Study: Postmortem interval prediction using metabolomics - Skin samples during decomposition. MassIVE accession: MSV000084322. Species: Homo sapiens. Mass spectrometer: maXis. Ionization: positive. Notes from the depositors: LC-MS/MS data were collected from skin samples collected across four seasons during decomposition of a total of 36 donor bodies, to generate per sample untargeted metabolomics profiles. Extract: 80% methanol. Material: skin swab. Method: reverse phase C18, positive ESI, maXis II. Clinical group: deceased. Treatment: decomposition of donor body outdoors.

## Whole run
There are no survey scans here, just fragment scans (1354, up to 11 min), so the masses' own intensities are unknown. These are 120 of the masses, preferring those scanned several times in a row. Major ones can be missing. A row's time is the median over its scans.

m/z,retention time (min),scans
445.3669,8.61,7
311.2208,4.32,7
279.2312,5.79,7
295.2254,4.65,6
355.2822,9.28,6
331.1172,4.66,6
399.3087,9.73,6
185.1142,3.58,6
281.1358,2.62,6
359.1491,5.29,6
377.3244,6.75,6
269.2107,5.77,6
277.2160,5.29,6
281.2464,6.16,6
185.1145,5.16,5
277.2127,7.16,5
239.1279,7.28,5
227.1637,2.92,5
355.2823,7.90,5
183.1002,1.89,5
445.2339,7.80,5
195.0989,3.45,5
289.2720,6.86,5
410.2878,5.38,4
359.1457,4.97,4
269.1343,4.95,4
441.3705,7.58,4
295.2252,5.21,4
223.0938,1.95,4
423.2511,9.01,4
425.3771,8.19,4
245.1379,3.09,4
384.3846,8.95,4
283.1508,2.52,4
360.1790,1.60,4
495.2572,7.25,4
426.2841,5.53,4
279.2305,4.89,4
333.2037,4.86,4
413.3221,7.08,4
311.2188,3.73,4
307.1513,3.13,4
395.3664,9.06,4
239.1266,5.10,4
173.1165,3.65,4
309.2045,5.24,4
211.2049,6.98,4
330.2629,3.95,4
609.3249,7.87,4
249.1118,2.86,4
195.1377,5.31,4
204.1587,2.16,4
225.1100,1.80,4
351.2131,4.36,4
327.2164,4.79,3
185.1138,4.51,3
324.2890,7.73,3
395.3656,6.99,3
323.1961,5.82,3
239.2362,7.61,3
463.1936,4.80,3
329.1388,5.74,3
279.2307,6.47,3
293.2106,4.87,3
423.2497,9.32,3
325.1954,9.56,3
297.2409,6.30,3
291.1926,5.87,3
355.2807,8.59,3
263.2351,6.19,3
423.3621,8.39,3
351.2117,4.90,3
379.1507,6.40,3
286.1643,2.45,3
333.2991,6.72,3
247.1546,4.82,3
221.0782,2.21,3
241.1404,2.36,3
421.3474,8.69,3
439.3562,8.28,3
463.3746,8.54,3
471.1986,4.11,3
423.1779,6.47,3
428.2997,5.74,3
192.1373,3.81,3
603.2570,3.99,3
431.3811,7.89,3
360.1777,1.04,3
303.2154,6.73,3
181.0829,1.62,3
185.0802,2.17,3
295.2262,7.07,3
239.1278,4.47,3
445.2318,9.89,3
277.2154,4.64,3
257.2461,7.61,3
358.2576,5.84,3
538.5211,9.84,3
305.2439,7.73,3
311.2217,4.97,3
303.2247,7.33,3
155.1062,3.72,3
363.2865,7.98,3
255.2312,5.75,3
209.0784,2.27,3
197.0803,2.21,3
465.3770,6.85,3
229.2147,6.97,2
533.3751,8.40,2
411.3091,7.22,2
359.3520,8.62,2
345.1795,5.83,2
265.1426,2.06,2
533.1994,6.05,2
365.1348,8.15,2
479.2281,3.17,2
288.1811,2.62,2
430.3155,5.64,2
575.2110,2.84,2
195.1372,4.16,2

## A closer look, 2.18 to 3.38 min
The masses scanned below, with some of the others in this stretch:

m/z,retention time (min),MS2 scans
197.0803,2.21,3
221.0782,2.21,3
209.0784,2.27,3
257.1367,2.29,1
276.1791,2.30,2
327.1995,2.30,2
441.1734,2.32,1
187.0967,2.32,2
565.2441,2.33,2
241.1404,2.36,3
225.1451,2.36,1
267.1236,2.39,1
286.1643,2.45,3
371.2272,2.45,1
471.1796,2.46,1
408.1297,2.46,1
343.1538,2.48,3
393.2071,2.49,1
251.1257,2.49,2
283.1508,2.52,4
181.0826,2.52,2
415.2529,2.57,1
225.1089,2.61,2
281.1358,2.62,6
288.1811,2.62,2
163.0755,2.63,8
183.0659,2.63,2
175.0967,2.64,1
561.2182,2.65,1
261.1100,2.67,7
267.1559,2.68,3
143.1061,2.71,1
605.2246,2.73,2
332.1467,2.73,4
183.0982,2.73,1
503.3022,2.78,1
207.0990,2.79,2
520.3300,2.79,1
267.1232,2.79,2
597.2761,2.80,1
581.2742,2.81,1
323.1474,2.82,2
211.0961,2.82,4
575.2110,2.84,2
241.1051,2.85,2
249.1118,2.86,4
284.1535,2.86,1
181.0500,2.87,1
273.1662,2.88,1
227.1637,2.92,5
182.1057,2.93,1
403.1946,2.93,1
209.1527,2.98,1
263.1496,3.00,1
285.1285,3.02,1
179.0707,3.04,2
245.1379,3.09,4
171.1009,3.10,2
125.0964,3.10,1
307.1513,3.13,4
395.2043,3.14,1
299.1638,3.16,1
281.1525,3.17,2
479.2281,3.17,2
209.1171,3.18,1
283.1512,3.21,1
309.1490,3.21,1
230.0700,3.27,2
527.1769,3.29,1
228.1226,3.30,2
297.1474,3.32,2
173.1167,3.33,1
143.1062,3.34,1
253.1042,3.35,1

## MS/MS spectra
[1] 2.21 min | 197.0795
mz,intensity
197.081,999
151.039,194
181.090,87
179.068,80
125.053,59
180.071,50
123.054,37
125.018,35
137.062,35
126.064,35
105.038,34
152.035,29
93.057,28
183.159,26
Tentative composition C10H13O4+.

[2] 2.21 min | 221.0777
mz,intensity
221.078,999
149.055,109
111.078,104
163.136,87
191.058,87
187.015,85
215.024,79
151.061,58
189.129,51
Tentative composition C10H14NaO4+. Another ion of the same compound would help confirm this.

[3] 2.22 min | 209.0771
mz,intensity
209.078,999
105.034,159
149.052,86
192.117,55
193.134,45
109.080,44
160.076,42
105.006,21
Tentative composition C9H14NaO4+. This scan alone may not settle the call.

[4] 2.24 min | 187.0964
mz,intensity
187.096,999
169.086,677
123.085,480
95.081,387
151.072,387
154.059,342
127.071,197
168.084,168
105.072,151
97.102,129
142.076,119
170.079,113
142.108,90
Tentative composition C9H15O4+.

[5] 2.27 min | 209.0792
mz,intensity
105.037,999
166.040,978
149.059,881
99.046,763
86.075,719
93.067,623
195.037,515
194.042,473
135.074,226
Neutral losses: C2H4O2 to 149.059. By mass alone: 99.046 C5H7O2+. No confident formula. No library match.

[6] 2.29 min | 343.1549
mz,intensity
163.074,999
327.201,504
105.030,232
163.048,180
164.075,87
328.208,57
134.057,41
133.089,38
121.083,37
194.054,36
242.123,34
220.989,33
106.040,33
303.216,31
[M+H]+ of C20H22O5; best candidate, uncertain: Di(propylene glycol) dibenzoate, CC(COCC(C)OC(=O)c1ccccc1)OC(=O)c1ccccc1. (p = 0.60).
Peak assignments:
163.074: C10H11O2+ (C10H12O3 lost)
Structure candidates for C20H22O5 [M+H]+, most likely first:
60% Di(propylene glycol) dibenzoate, CC(COCC(C)OC(=O)c1ccccc1)OC(=O)c1ccccc1
8% 2-(2-benzoyloxypropoxy)propyl benzoate, CC(COC(=O)c1ccccc1)OCC(C)OC(=O)c1ccccc1
4% 3-(3-benzoyloxypropoxy)propyl benzoate, O=C(OCCCOCCCOC(=O)c1ccccc1)c1ccccc1
28% none of these

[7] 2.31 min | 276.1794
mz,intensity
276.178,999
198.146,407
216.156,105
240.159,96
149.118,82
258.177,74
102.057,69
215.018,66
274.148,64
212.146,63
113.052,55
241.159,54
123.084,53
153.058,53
The ion is C13H26NO5+. This scan alone may not settle the call.

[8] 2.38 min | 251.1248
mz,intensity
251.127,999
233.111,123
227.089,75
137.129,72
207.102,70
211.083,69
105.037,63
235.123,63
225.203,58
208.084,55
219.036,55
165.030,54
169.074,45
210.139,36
The ion is C12H20NaO4+. Another ion of the same compound would help confirm this.

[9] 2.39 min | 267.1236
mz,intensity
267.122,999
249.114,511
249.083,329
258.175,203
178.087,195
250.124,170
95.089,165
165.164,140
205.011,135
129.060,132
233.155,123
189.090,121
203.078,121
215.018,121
Tentative composition C14H19O5+. This scan alone may not settle the call.

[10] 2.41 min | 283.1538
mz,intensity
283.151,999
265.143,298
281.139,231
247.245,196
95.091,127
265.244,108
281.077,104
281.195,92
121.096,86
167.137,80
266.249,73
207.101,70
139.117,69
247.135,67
Neutral losses: H2O to 265.143, 2 H2O to 247.135. No confident formula. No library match.

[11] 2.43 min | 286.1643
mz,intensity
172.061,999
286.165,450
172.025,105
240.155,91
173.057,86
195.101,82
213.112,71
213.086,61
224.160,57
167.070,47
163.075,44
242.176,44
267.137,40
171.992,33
Ion C14H24NO5+, likely [M+H]+ of C14H23NO5; structure open. (p = 0.90). Class: Carboxylic acids and derivatives. This scan alone may not settle the call.
Peak assignments:
167.070: C9H11O3+ (C5H13NO2 lost)
172.025: C6H6NO5+ (C8H18 lost)
172.061: C7H10NO4+ (C7H14O lost)
195.101: C11H15O3+ (C3H9NO2 lost)
213.112: C11H17O4+ (C3H7NO lost)
242.176: C13H24NO3+ (CO2 lost)
286.165: C14H24NO5+ (precursor)

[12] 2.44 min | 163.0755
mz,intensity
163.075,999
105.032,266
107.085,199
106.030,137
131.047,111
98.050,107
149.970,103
Ion C10H11O2+, likely [M+H]+ of C10H10O2; structure open. This scan alone may not settle the call. (p = 0.80).
Peak assignments:
105.032: C7H5O+ (C3H6O lost)
107.085: C8H11+ (C2O2 lost)
163.075: C10H11O2+ (precursor)
Structure candidates for C10H10O2 [M+H]+, most likely first:
11% 1-(7-methoxycyclohepta-1,3,4,6-tetraen-1-yl)ethanone, COC1=CC=C=CC=C1C(C)=O
6% 1,8-dimethoxyocta-1,7-dien-3,5-diyne, COC=CC#CC#CC=COC
5% Allyl benzoate, C=CCOC(=O)c1ccccc1
78% none of these

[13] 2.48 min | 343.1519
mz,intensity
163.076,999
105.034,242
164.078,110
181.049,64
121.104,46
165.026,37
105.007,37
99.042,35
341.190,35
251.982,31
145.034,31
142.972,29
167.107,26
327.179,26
Likely Di(propylene glycol) dibenzoate, CC(COCC(C)OC(=O)c1ccccc1)OC(=O)c1ccccc1 (C20H22O5, [M+H]+). This scan alone may not settle the call. (p = 0.78).
Peak assignments:
105.034: C7H5O+ benzoyl
163.076: C10H11O2+ (*CC(C)OC(=O)c1ccccc1)
181.049: C9H9O4+ (C11H14O lost)
Structure candidates for C20H22O5 [M+H]+, most likely first:
78% Di(propylene glycol) dibenzoate, CC(COCC(C)OC(=O)c1ccccc1)OC(=O)c1ccccc1
4% 3-(3-benzoyloxypropoxy)propyl benzoate, O=C(OCCCOCCCOC(=O)c1ccccc1)c1ccccc1
3% 2-(2-benzoyloxypropoxy)propyl benzoate, CC(COC(=O)c1ccccc1)OCC(C)OC(=O)c1ccccc1
15% none of these

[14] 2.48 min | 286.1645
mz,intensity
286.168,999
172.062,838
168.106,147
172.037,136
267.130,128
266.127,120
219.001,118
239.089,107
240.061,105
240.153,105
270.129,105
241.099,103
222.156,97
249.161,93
The ion is C14H24NO5+. This scan alone may not settle the call.

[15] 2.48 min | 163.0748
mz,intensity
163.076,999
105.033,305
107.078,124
Ion C10H11O2+, likely [M+H]+ of C10H10O2; structure open. This scan alone may not settle the call. (p = 0.77).
Peak assignments:
105.033: C7H5O+ (C3H6O lost)
163.076: C10H11O2+ (precursor)
Structure candidates for C10H10O2 [M+H]+, most likely first:
30% 2-methyl-4a,8a-dihydrochromen-4-one, CC1=CC(=O)C2C=CC=CC2O1
11% Allyl benzoate, C=CCOC(=O)c1ccccc1
9% 3-oxatricyclo[5.2.1.01,5]dec-8-en-2-ylidenemethanone, O=C=C1OCC2CC3C=CC12C3
50% none of these

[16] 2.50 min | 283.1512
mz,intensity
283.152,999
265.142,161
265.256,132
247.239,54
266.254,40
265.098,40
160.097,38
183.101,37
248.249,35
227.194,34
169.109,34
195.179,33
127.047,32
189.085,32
Tentative composition C15H23O5+. This scan alone may not settle the call.

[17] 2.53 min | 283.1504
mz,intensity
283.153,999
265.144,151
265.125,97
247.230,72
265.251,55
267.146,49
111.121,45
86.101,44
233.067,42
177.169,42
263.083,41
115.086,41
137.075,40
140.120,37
Tentative composition C15H23O5+. This scan alone may not settle the call.

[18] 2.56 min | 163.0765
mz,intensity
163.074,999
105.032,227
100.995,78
Ion C10H11O2+, likely [M+H]+ of C10H10O2; structure open. This scan alone may not settle the call. (p = 0.73).
Peak assignments:
105.032: C7H5O+ (C3H6O lost)
163.074: C10H11O2+ (precursor)
Structure candidates for C10H10O2 [M+H]+, most likely first:
22% 1-(7-methoxycyclohepta-1,3,4,6-tetraen-1-yl)ethanone, COC1=CC=C=CC=C1C(C)=O
12% Benzoylacetone, CC(=O)CC(=O)c1ccccc1
10% Allyl benzoate, C=CCOC(=O)c1ccccc1
56% none of these

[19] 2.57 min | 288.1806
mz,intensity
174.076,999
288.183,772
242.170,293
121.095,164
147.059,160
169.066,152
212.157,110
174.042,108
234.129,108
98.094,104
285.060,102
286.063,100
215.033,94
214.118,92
The ion is C14H26NO5+. This scan alone may not settle the call.

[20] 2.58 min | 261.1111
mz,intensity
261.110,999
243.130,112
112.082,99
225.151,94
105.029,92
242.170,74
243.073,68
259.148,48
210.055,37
Tentative composition C13H18NaO4+. Another ion of the same compound would help confirm this.

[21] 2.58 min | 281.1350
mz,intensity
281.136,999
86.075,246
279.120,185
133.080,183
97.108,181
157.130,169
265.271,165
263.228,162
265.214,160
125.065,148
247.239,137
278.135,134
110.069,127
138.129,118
Tentative composition C13H22NaO5+. Another ion of the same compound would help confirm this.

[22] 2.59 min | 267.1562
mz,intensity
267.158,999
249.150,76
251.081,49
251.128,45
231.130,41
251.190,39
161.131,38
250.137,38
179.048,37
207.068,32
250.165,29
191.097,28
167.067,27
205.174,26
Tentative composition C15H23O4+. This scan alone may not settle the call.

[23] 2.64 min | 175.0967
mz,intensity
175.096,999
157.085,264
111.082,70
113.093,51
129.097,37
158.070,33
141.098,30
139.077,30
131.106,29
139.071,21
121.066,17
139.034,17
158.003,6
Ion C8H15O4+, likely [M+H]+ of C8H14O4; structure open. (p = 0.93).
Peak assignments:
111.082: C7H11O+ (CH2O2 + H2O lost)
121.066: C8H9O+ (3 H2O lost)
131.106: C7H15O2+ (CO2 lost)
139.077: C8H11O2+ (2 H2O lost)
157.085: C8H13O3+ (H2O lost)
175.096: C8H15O4+ (precursor)
Structure candidates for C8H14O4 [M+H]+, most likely first:
29% Suberic acid, O=C(O)CCCCCCC(=O)O
71% none of these

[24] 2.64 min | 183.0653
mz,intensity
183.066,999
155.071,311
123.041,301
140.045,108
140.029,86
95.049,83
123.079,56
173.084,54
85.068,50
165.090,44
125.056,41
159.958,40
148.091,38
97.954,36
The ion is C9H11O4+. This scan alone may not settle the call.

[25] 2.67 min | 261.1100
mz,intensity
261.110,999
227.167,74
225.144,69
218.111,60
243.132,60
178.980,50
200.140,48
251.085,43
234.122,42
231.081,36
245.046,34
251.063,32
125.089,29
The ion is C13H18NaO4+. Another ion of the same compound would help confirm this.

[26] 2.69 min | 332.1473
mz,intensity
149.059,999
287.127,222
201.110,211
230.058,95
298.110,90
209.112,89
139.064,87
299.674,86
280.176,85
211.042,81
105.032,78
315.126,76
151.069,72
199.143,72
Tentative composition C18H22NO5+. (p = 0.63).
Peak assignments:
105.032: C7H5O+
149.059: C9H9O2+ (C9H13NO3 lost)
201.110: C10H17O4+ (C8H5NO lost)
287.127: C17H19O4+ (CH3NO lost)
298.110: C17H16NO4+
315.126: C18H19O5+ (NH3 lost)

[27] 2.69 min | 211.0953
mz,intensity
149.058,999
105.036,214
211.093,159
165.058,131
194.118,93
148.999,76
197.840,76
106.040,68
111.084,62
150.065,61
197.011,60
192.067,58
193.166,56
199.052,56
Likely 2-(2-Hydroxyethoxy)ethyl benzoate, O=C(OCCOCCO)c1ccccc1 (C11H14O4, [M+H]+). This scan alone may not settle the call. (p = 0.74).
Peak assignments:
149.058: C9H9O2+ (*CCOC(=O)c1ccccc1)
Structure candidates for C11H14O4 [M+H]+, most likely first:
74% 2-(2-Hydroxyethoxy)ethyl benzoate, O=C(OCCOCCO)c1ccccc1
26% none of these

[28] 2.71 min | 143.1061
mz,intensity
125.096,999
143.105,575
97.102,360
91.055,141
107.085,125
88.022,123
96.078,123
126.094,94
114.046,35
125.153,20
Ion C8H15O2+, likely [M+H]+ of C8H14O2; structure open. (p = 0.93).
Peak assignments:
91.055: C7H7+
97.102: C7H13+ (CH2O2 lost)
107.085: C8H11+ (2 H2O lost)
125.096: C8H13O+ (H2O lost)
143.105: C8H15O2+ (precursor)
Structure candidates for C8H14O2 [M+H]+, most likely first:
11% CCCC1CCCC(=O)O1
4% 2-hydroxy-2,5,5-trimethylcyclopentan-1-one, CC1(C)CCC(C)(O)C1=O
3% gamma-Octanolactone, CCCCC1CCC(=O)O1
3% 3,6-Octanedione, CCC(=O)CCC(=O)CC
79% none of these

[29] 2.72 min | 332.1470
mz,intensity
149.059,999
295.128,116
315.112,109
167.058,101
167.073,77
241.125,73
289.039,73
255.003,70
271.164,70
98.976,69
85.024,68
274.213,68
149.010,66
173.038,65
The ion is C18H22NO5+. This scan alone may not settle the call. (p = 0.96).
Peak assignments:
149.059: C9H9O2+ (C9H13NO3 lost)

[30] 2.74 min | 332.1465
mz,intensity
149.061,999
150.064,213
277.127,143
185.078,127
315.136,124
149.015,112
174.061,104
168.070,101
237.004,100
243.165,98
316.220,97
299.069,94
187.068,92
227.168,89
Tentative composition C18H22NO5+. This scan alone may not settle the call. (p = 0.89).
Peak assignments:
149.061: C9H9O2+ (C9H13NO3 lost)

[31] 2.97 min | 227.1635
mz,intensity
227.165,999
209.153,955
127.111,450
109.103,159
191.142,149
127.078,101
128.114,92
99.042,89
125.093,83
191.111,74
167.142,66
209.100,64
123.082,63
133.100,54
Ion C13H23O3+, likely [M+H]+ of C13H22O3; structure open. (p = 0.91).
Peak assignments:
109.103: C8H13+ (C5H10O3 lost)
127.111: C8H15O+ (C5H8O2 lost)
133.100: C10H13+
167.142: C11H19O+ (C2H4O2 lost)
191.142: C13H19O+ (2 H2O lost)
209.153: C13H21O2+ (H2O lost)
227.165: C13H23O3+ (precursor)

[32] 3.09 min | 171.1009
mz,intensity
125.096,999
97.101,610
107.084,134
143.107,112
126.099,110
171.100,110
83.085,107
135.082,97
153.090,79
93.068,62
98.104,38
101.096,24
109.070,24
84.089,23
The ion is C9H15O3+. (p = 0.98).
Peak assignments:
83.085: C6H11+ (C3H4O3 lost)
93.068: C7H9+ (C2H6O3 lost)
97.101: C7H13+ (C2H2O3 lost)
107.084: C8H11+ (CH2O2 + H2O lost)
125.096: C8H13O+ (CH2O2 lost)
135.082: C9H11O+ (2 H2O lost)
143.107: C8H15O2+ (CO lost)
153.090: C9H13O2+ (H2O lost)
Structure candidates for C9H14O3 [M+H]+, most likely first:
5% 3-butyl-3-methyloxolane-2,5-dione, CCCCC1(C)CC(=O)OC1=O
5% 3,3,4,4-tetramethyloxane-2,6-dione, CC1(C)CC(=O)OC(=O)C1(C)C
3% 3-methyl-3-propyloxane-2,6-dione, CCCC1(C)CCC(=O)OC1=O
87% none of these

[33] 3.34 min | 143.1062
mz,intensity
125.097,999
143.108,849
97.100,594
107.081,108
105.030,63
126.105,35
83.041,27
Ion C8H15O2+, likely [M+H]+ of C8H14O2; structure open. (p = 0.98). Class: Lactones.
Peak assignments:
97.100: C7H13+ (CH2O2 lost)
125.097: C8H13O+ (H2O lost)
143.108: C8H15O2+ (precursor)
Structure candidates for C8H14O2 [M+H]+, most likely first:
29% CCCC1CCCC(=O)O1
12% gamma-Octanolactone, CCCCC1CCC(=O)O1
59% none of these

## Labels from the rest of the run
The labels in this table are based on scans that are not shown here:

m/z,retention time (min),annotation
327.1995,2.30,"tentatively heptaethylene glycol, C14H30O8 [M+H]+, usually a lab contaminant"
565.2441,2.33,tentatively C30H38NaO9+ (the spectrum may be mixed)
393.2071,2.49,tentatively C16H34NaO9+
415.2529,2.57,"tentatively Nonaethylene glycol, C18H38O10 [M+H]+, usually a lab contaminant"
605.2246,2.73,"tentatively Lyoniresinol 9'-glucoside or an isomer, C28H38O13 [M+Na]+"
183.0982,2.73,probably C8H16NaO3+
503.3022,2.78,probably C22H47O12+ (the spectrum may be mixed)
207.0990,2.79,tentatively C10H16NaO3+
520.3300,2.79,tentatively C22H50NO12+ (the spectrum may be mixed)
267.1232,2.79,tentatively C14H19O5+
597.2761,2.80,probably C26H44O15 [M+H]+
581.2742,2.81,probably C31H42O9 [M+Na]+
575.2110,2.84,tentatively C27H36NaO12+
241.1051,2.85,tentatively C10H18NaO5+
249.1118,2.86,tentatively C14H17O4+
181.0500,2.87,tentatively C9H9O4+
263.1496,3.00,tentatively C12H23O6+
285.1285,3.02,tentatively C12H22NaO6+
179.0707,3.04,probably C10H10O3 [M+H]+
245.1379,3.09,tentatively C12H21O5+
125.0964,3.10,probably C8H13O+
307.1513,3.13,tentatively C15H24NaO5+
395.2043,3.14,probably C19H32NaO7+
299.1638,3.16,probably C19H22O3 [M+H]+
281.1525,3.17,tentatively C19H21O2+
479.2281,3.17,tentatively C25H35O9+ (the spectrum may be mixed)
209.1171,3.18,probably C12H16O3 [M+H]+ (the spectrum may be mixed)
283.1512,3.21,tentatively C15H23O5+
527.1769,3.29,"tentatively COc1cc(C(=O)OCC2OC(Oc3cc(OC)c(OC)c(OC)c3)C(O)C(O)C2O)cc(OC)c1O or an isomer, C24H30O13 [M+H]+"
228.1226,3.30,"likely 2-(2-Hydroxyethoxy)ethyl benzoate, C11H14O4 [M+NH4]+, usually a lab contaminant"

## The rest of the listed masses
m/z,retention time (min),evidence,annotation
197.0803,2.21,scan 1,tentatively C10H13O4+
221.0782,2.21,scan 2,tentatively C10H14NaO4+
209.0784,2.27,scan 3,tentatively C9H14NaO4+
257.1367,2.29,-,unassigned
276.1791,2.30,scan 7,probably C13H26NO5+
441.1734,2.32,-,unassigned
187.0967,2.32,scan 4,tentatively C9H15O4+
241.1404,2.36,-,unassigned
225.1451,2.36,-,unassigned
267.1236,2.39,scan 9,tentatively C14H19O5+
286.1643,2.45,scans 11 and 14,probably C14H23NO5 [M+H]+
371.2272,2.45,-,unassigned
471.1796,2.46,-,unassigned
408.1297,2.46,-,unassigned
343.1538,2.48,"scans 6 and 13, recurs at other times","likely Di(propylene glycol) dibenzoate, C20H22O5 [M+H]+, usually a lab contaminant (perhaps background, or a peak's tail)"
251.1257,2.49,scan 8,probably C12H20NaO4+
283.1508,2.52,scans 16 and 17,tentatively C15H23O5+
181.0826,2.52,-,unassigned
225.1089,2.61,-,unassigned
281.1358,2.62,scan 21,tentatively C13H22NaO5+
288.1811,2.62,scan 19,probably C14H26NO5+
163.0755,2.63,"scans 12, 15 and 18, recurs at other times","probably C10H10O2 [M+H]+ (perhaps background, or a peak's tail)"
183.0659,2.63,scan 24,probably C9H11O4+
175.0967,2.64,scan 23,probably C8H14O4 [M+H]+
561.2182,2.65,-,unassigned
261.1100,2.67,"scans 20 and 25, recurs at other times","tentatively C13H18NaO4+ (perhaps background, or a peak's tail)"
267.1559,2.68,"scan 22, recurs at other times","tentatively C15H23O4+ (perhaps background, or a peak's tail)"
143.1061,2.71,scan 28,probably C8H14O2 [M+H]+
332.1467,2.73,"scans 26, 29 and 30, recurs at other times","tentatively C18H22NO5+ (perhaps background, or a peak's tail)"
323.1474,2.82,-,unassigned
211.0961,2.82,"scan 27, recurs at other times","likely 2-(2-Hydroxyethoxy)ethyl benzoate, C11H14O4 [M+H]+, usually a lab contaminant (perhaps background, or a peak's tail)"
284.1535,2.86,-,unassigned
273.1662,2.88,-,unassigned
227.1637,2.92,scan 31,probably C13H22O3 [M+H]+
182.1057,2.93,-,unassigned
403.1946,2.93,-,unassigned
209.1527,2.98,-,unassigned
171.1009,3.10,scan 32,C9H15O3+
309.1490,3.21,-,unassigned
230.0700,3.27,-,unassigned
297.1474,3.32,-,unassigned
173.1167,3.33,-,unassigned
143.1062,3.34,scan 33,probably C8H14O2 [M+H]+
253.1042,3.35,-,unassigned